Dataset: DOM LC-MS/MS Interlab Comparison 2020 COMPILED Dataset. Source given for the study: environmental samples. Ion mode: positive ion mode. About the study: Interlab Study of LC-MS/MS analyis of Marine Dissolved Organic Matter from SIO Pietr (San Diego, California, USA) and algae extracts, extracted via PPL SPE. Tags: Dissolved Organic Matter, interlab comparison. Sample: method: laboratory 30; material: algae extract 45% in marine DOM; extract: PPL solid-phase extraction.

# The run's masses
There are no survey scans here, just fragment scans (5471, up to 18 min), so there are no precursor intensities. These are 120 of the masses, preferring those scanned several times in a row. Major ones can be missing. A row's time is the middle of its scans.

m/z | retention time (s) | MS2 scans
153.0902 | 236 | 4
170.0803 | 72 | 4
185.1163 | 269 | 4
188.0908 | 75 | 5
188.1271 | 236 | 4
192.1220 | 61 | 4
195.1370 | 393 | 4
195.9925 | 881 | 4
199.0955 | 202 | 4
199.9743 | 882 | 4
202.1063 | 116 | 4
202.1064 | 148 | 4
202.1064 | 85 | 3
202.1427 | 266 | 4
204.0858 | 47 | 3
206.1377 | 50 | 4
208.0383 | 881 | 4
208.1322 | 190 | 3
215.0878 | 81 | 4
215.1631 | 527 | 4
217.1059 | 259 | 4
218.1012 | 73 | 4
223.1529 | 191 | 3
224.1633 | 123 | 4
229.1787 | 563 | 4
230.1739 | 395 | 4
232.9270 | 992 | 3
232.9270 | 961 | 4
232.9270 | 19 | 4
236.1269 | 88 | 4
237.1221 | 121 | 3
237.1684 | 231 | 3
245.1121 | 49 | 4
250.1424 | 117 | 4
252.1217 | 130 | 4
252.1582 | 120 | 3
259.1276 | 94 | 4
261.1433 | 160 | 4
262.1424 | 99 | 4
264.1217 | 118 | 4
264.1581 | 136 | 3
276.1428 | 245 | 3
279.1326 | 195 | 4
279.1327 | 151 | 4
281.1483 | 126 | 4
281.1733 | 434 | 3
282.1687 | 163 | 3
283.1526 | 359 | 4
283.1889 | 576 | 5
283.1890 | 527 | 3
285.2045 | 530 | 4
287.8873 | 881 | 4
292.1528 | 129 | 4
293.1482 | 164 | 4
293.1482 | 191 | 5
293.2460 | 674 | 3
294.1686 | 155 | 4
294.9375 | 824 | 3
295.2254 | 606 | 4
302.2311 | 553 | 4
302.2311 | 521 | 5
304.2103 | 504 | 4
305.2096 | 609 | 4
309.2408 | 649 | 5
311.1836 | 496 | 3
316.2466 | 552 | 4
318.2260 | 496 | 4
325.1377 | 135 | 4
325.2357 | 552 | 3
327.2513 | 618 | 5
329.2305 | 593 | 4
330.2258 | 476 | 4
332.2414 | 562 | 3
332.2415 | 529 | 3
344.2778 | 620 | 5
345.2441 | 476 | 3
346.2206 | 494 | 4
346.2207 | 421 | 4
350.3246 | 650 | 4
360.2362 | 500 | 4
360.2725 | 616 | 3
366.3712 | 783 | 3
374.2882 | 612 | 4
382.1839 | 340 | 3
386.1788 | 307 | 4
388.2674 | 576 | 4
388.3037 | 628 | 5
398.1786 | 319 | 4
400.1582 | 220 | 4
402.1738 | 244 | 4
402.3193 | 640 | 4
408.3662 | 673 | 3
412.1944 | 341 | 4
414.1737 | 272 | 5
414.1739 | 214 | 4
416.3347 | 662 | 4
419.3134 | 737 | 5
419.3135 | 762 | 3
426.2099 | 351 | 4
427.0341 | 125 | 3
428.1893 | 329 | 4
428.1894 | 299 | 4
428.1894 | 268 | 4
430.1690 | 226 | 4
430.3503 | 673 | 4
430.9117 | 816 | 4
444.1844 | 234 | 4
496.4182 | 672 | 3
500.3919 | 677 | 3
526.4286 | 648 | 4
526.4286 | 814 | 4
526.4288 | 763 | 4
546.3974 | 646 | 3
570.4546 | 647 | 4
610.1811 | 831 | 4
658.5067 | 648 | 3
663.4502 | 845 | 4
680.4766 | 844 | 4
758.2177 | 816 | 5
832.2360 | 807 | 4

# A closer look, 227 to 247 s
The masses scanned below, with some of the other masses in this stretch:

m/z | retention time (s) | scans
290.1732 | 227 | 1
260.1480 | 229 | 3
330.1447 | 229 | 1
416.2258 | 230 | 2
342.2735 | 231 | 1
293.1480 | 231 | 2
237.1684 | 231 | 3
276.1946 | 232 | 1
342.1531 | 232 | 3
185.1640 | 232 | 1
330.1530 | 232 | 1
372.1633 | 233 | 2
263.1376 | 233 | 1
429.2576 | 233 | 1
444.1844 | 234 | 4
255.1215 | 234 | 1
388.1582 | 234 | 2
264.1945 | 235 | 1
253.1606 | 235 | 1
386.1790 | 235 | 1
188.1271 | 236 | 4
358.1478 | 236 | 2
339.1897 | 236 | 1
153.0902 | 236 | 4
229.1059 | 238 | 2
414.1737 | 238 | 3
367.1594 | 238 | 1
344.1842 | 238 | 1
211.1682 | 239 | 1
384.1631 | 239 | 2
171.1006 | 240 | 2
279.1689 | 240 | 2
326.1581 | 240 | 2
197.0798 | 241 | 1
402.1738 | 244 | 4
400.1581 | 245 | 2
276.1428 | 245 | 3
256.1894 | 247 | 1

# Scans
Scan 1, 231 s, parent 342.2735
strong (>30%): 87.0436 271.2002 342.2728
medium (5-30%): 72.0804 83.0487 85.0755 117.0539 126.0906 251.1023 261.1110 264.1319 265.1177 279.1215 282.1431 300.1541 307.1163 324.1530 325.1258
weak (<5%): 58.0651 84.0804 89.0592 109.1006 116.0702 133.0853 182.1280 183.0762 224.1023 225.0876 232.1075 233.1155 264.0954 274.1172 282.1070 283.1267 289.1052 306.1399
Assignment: Low-mass fragments fit 133.0853 C6H13O3+, 126.0906 C7H12NO+, 117.0539 C5H9O3+, 116.0702 C5H10NO2+, 109.1006 C8H13+, 89.0592 C4H9O2+, 87.0436 C4H7O2+, 85.0755 C4H9N2+, 84.0804 C5H10N+, 83.0487 C5H7O+, 72.0804 C4H10N+, 58.0651 C3H8N+.

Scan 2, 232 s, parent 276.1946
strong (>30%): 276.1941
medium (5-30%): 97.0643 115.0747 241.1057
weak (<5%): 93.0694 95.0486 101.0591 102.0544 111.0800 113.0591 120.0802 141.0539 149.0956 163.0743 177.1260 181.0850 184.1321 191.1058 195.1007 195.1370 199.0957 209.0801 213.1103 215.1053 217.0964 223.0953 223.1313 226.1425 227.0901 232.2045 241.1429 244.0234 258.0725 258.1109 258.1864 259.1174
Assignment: Precursor loses CO2 to 232.2045. Low-mass fragments fit 149.0956 C10H13O+, 120.0802 C8H10N+, 115.0747 C6H11O2+, 113.0591 C6H9O2+, 111.0800 C7H11O+, 102.0544 C4H8NO2+, 101.0591 C5H9O2+, 97.0643 C6H9O+, 95.0486 C6H7O+, 93.0694 C7H9+.

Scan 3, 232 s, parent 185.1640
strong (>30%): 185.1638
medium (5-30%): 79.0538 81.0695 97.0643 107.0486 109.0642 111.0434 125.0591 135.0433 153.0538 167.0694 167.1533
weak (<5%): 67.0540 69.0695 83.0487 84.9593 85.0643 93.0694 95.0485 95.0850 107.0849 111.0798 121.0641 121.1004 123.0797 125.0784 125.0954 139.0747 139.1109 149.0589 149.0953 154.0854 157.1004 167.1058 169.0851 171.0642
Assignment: Precursor loses H2O to 167.1533. Low-mass fragments fit 167.1533 C10H19N2+, 139.1109 C9H15O+, 125.0954 C8H13O+, 97.0643 C6H9O+, 95.0850 C7H11+, 85.0643 C5H9O+, 83.0487 C5H7O+, 81.0695 C6H9+, 67.0540 C5H7+.

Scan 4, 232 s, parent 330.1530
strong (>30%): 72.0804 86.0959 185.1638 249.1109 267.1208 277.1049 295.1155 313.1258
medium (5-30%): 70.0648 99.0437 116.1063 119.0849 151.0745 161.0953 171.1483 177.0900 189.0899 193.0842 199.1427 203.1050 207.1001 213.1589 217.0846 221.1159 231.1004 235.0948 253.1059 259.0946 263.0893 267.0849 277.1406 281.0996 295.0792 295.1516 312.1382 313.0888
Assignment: Composition C15H24NO7+; not identified further.
Peak formulas, by exact mass: 99.0437 = C5H7O2+; 119.0849 = C9H11+; 151.0745 = C9H11O2+; 161.0953 = C11H13O+; 177.0900 = C11H13O2+; 189.0899 = C12H13O2+; 193.0842 = C11H13O3+; 203.1050 = C13H15O2+; 207.1001 = C12H15O3+; 217.0846 = C13H13O3+; 221.1159 = C13H17O3+; 231.1004 = C14H15O3+; 235.0948 = C13H15O4+; 249.1109 = C14H17O4+; 253.1059 = C13H17O5+ (C2H7NO2 lost); 259.0946 = C15H15O4+; 263.0893 = C14H15O5+; 267.0849 = C13H15O6+; 267.1208 = C14H19O5+ (CH5NO2 lost); 277.1049 = C15H17O5+ (2 H2O + NH3 lost); 281.0996 = C14H17O6+; 295.1155 = C15H19O6+ (H2O + NH3 lost); 313.1258 = C15H21O7+ (NH3 lost)

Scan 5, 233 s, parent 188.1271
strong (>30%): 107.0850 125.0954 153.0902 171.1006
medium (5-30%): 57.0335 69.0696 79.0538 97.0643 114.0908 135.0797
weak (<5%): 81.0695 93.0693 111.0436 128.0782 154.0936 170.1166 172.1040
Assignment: Composition C9H18NO3+; not identified further.
Peak formulas, by exact mass: 57.0335 = C3H5O+; 69.0696 = C5H9+; 79.0538 = C6H7+; 97.0643 = C6H9O+ (C3H9NO2 lost); 107.0850 = C8H11+; 125.0954 = C8H13O+ (CH5NO2 lost); 135.0797 = C9H11O+ (2 H2O + NH3 lost); 153.0902 = C9H13O2+ (H2O + NH3 lost); 171.1006 = C9H15O3+ (NH3 lost)

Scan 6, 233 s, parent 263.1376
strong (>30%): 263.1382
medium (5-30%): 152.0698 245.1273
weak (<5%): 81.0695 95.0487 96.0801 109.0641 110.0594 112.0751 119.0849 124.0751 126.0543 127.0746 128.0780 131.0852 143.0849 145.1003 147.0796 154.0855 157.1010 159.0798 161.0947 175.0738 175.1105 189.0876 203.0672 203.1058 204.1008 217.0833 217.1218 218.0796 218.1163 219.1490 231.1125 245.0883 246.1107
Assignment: Ion formula probably C14H19N2O3+.
Peak formulas, by exact mass: 81.0695 = C6H9+; 95.0487 = C6H7O+; 96.0801 = C6H10N+; 109.0641 = C7H9O+; 110.0594 = C6H8NO+; 112.0751 = C6H10NO+; 119.0849 = C9H11+; 124.0751 = C7H10NO+; 126.0543 = C6H8NO2+; 127.0746 = C7H11O2+; 131.0852 = C10H11+; 143.0849 = C11H11+; 145.1003 = C11H13+; 147.0796 = C10H11O+; 152.0698 = C8H10NO2+; 154.0855 = C8H12NO2+; 157.1010 = C12H13+; 159.0798 = C11H11O+; 161.0947 = C11H13O+; 175.0738 = C11H11O2+ (C3H8N2O lost); 175.1105 = C12H15O+ (C2H4N2O2 lost); 203.1058 = C13H15O2+ (CH4N2O lost); 204.1008 = C12H14NO2+ (C2H5NO lost); 218.0796 = C12H12NO3+ (C2H7N lost); 218.1163 = C13H16NO2+ (CH3NO lost); 219.1490 = C13H19N2O+ (CO2 lost); 231.1125 = C13H15N2O2+ (CH4O lost); 245.1273 = C14H17N2O2+ (H2O lost); 246.1107 = C14H16NO3+ (NH3 lost); 263.1382 = C14H19N2O3+ (precursor)

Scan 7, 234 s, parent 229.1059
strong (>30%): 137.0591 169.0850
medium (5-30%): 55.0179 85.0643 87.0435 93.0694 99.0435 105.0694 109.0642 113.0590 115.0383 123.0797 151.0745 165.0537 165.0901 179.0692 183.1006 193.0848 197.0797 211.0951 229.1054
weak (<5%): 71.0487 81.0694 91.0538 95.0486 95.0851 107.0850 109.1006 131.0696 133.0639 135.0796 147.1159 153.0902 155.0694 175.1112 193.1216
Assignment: Composition C11H17O5+; not identified further.
Peak formulas, by exact mass: 55.0179 = C3H3O+; 71.0487 = C4H7O+; 81.0694 = C6H9+; 85.0643 = C5H9O+; 87.0435 = C4H7O2+; 93.0694 = C7H9+; 99.0435 = C5H7O2+; 105.0694 = C8H9+; 107.0850 = C8H11+; 109.0642 = C7H9O+; 109.1006 = C8H13+; 113.0590 = C6H9O2+; 115.0383 = C5H7O3+; 123.0797 = C8H11O+; 131.0696 = C6H11O3+ (C5H6O2 lost); 137.0591 = C8H9O2+ (C3H8O3 lost); 151.0745 = C9H11O2+ (C2H6O3 lost); 153.0902 = C9H13O2+ (C2H4O3 lost); 155.0694 = C8H11O3+ (C3H6O2 lost); 165.0537 = C9H9O3+; 165.0901 = C10H13O2+ (CH2O2 + H2O lost); 169.0850 = C9H13O3+ (C2H4O2 lost); 179.0692 = C10H11O3+; 183.1006 = C10H15O3+ (CH2O2 lost); 193.0848 = C11H13O3+ (2 H2O lost); 197.0797 = C10H13O4+ (CH4O lost); 211.0951 = C11H15O4+ (H2O lost); 229.1054 = C11H17O5+ (precursor)

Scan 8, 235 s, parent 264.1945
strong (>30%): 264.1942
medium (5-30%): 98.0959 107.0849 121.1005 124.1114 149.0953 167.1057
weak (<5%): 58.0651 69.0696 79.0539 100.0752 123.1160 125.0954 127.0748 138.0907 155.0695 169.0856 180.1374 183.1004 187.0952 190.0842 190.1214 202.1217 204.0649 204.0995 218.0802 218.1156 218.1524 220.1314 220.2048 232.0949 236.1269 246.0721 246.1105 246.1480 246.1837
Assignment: Composition C16H26NO2+; not identified further.
Peak formulas, by exact mass: 58.0651 = C3H8N+; 98.0959 = C6H12N+; 107.0849 = C8H11+; 121.1005 = C9H13+; 123.1160 = C9H15+; 124.1114 = C8H14N+; 125.0954 = C8H13O+; 149.0953 = C10H13O+; 167.1057 = C10H15O2+ (C6H11N lost); 180.1374 = C11H18NO+ (C5H8O lost); 220.1314 = C13H18NO2+ (C3H8 lost); 220.2048 = C15H26N+ (CO2 lost); 246.1837 = C16H24NO+ (H2O lost); 264.1942 = C16H26NO2+ (precursor)

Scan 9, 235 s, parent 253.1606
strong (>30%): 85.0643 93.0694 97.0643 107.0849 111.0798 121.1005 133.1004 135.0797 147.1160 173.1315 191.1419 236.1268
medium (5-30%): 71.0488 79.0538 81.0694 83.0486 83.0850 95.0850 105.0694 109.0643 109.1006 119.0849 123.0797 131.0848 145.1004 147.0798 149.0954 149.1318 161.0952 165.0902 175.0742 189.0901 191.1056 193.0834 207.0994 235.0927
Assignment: Candidate ion formulas, none certain: C15H25OS+ 0.52. If C15H25OS+: assigned product ions: 191.1419 C13H19O+, 173.1315 C13H17+, 161.0952 C11H13O+, 149.1318 C11H17+, 149.0954 C10H13O+, 147.1160 C11H15+, 147.0798 C10H11O+, 145.1004 C11H13+, 135.0797 C9H11O+, 133.1004 C10H13+, 131.0848 C10H11+, 123.0797 C8H11O+, 121.1005 C9H13+, 119.0849 C9H11+, 111.0798 C7H11O+, 109.1006 C8H13+, 109.0643 C7H9O+, 107.0849 C8H11+, 105.0694 C8H9+, 97.0643 C6H9O+, 95.0850 C7H11+, 93.0694 C7H9+, 85.0643 C5H9O+, 83.0850 C6H11+, 83.0486 C5H7O+, 81.0694 C6H9+, 79.0538 C6H7+, 71.0488 C4H7O+.

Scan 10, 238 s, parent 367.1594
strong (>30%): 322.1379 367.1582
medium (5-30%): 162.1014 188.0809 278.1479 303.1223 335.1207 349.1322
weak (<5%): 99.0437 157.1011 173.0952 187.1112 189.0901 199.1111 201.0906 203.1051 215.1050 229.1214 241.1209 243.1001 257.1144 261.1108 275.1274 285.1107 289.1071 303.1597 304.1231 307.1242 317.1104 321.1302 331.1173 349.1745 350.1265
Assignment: Precursor loses CH3NO to 322.1379. Low-mass fragments fit 162.1014 C9H12N3+. Candidate ion formulas, none certain: C16H23N4O6+ 0.18.

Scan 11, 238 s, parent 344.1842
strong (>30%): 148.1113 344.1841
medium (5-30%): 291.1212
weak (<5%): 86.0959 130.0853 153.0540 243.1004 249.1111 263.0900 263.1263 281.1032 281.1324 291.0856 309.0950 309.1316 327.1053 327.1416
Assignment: Ion formula probably C20H26NO4+.
Peak formulas, by exact mass: 148.1113 = C10H14N+; 243.1004 = C15H15O3+; 344.1841 = C20H26NO4+ (precursor)

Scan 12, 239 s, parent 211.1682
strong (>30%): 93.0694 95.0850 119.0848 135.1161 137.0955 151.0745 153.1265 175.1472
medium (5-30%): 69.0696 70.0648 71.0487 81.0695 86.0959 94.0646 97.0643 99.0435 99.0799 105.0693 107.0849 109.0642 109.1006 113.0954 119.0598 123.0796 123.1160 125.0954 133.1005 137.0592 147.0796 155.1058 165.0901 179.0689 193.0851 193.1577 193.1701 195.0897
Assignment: Precursor loses 2 H2O to 175.1472, C4H8 to 155.1058. Low-mass fragments fit 155.1058 C9H15O2+, 153.1265 C10H17O+, 137.0955 C9H13O+, 135.1161 C10H15+, 125.0954 C8H13O+, 123.1160 C9H15+, 123.0796 C8H11O+, 113.0954 C7H13O+, 109.1006 C8H13+, 109.0642 C7H9O+, 107.0849 C8H11+, 99.0799 C6H11O+, 99.0435 C5H7O2+, 97.0643 C6H9O+, 95.0850 C7H11+, 93.0694 C7H9+, 81.0695 C6H9+, 71.0487 C4H7O+, 69.0696 C5H9+.

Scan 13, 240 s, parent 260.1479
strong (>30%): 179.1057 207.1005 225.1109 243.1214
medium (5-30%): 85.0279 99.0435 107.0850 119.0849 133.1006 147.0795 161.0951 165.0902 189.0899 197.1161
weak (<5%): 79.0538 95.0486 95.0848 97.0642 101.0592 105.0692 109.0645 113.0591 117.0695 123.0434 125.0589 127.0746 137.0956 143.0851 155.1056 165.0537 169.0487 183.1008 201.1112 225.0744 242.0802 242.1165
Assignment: C12H22NO5+; most likely C12H18O5 as [M+NH4]+. No structure assigned.
Peak formulas, by exact mass: 79.0538 = C6H7+; 85.0279 = C4H5O2+; 99.0435 = C5H7O2+; 107.0850 = C8H11+; 113.0591 = C6H9O2+; 119.0849 = C9H11+; 133.1006 = C10H13+; 137.0956 = C9H13O+; 147.0795 = C10H11O+; 161.0951 = C11H13O+; 165.0902 = C10H13O2+; 179.1057 = C11H15O2+; 189.0899 = C12H13O2+; 197.1161 = C11H17O3+ (CH5NO2 lost); 207.1005 = C12H15O3+ (2 H2O + NH3 lost); 225.1109 = C12H17O4+ (H2O + NH3 lost); 243.1214 = C12H19O5+ (NH3 lost)

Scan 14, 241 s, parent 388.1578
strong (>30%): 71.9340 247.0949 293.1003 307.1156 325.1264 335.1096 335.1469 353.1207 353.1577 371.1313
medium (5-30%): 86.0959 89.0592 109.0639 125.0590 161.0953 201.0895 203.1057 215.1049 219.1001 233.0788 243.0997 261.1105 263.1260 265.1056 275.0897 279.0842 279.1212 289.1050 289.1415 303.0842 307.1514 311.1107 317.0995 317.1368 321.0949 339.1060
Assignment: C17H26NO9+; most likely C17H22O9 as [M+NH4]+. No structure assigned. Likely class: Prenol lipids.
Peak formulas, by exact mass: 89.0592 = C4H9O2+; 109.0639 = C7H9O+; 125.0590 = C7H9O2+; 161.0953 = C11H13O+; 201.0895 = C13H13O2+; 203.1057 = C13H15O2+; 215.1049 = C14H15O2+; 219.1001 = C13H15O3+; 243.0997 = C15H15O3+; 247.0949 = C14H15O4+; 261.1105 = C15H17O4+; 263.1260 = C15H19O4+; 265.1056 = C14H17O5+; 275.0897 = C15H15O5+; 279.0842 = C14H15O6+; 279.1212 = C15H19O5+; 289.1050 = C16H17O5+; 293.1003 = C15H17O6+; 303.0842 = C16H15O6+; 307.1156 = C16H19O6+; 311.1107 = C15H19O7+ (C2H7NO2 lost); 317.0995 = C17H17O6+; 321.0949 = C16H17O7+; 325.1264 = C16H21O7+ (CH5NO2 lost); 339.1060 = C16H19O8+; 353.1207 = C17H21O8+ (H2O + NH3 lost); 371.1313 = C17H23O9+ (NH3 lost)

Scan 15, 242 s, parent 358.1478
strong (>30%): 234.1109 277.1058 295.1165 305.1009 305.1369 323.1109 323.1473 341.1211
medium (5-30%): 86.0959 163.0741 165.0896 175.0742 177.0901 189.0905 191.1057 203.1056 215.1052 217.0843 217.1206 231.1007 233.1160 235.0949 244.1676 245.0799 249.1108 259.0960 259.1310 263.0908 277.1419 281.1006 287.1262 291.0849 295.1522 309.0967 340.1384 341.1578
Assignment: Composition C16H24NO8+; not identified further.
Peak formulas, by exact mass: 163.0741 = C10H11O2+; 165.0896 = C10H13O2+; 175.0742 = C11H11O2+; 177.0901 = C11H13O2+; 189.0905 = C12H13O2+; 191.1057 = C12H15O2+; 203.1056 = C13H15O2+; 215.1052 = C14H15O2+; 217.0843 = C13H13O3+; 217.1206 = C14H17O2+; 231.1007 = C14H15O3+; 233.1160 = C14H17O3+; 234.1109 = C13H16NO3+; 235.0949 = C13H15O4+; 245.0799 = C14H13O4+; 249.1108 = C14H17O4+; 259.0960 = C15H15O4+; 263.0908 = C14H15O5+; 277.1058 = C15H17O5+; 281.1006 = C14H17O6+ (C2H7NO2 lost); 291.0849 = C15H15O6+; 295.1165 = C15H19O6+ (CH5NO2 lost); 305.1009 = C16H17O6+ (2 H2O + NH3 lost); 323.1109 = C16H19O7+ (H2O + NH3 lost); 341.1211 = C16H21O8+ (NH3 lost)

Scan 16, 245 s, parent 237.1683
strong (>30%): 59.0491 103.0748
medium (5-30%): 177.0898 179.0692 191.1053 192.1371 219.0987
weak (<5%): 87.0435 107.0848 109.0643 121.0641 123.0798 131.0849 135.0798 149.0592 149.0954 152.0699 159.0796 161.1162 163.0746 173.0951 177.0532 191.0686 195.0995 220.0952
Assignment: C11H25O5+; most likely C11H24O5 as [M+H]+. No structure assigned. Likely class: Organooxygen compounds.
Peak formulas, by exact mass: 59.0491 = C3H7O+; 103.0748 = C5H11O2+; 123.0798 = C8H11O+; 149.0954 = C10H13O+; 161.1162 = C8H17O3+ (C3H8O2 lost)

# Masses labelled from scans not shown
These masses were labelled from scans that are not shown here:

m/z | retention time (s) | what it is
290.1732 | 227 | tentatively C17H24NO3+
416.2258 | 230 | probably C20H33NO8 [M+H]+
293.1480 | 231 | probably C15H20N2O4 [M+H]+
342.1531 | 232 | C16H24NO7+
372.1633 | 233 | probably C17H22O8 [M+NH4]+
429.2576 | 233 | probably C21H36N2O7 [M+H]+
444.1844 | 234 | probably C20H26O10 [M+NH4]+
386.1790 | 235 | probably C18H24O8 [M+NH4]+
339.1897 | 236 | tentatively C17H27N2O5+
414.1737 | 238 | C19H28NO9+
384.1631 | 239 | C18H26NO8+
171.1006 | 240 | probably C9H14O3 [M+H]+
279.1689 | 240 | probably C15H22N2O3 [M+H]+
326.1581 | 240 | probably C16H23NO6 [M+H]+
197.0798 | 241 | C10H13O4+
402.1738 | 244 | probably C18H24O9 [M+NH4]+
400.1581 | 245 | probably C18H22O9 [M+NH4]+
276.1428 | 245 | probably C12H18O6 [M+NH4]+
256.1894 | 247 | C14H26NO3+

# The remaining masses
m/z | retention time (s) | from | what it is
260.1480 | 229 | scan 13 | probably C12H18O5 [M+NH4]+
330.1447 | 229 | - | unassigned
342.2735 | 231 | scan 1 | unassigned
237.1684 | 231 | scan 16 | probably C11H24O5 [M+H]+
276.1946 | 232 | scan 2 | unassigned
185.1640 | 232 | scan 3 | unassigned
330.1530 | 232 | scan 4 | C15H24NO7+
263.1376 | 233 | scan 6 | tentatively C14H19N2O3+
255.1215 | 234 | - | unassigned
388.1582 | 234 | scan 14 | probably C17H22O9 [M+NH4]+
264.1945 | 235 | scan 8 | C16H26NO2+
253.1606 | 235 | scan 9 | unassigned
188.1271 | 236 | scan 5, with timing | probably [M+NH4]+ of the molecule that gives 171.1006 (C9H14O3)
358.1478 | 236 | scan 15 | C16H24NO8+
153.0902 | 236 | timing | probably [M+H-H2O]+ of the molecule that gives 171.1006 (C9H14O3)
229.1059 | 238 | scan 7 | C11H17O5+
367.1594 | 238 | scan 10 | unassigned
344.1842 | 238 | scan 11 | tentatively C20H26NO4+
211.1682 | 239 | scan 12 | unassigned

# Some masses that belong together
- At 240 s, 3 masses probably come from one molecule, C9H14O3: 171.1006 [M+H]+, 188.1271 [M+NH4]+ and 153.0902 [M+H-H2O]+.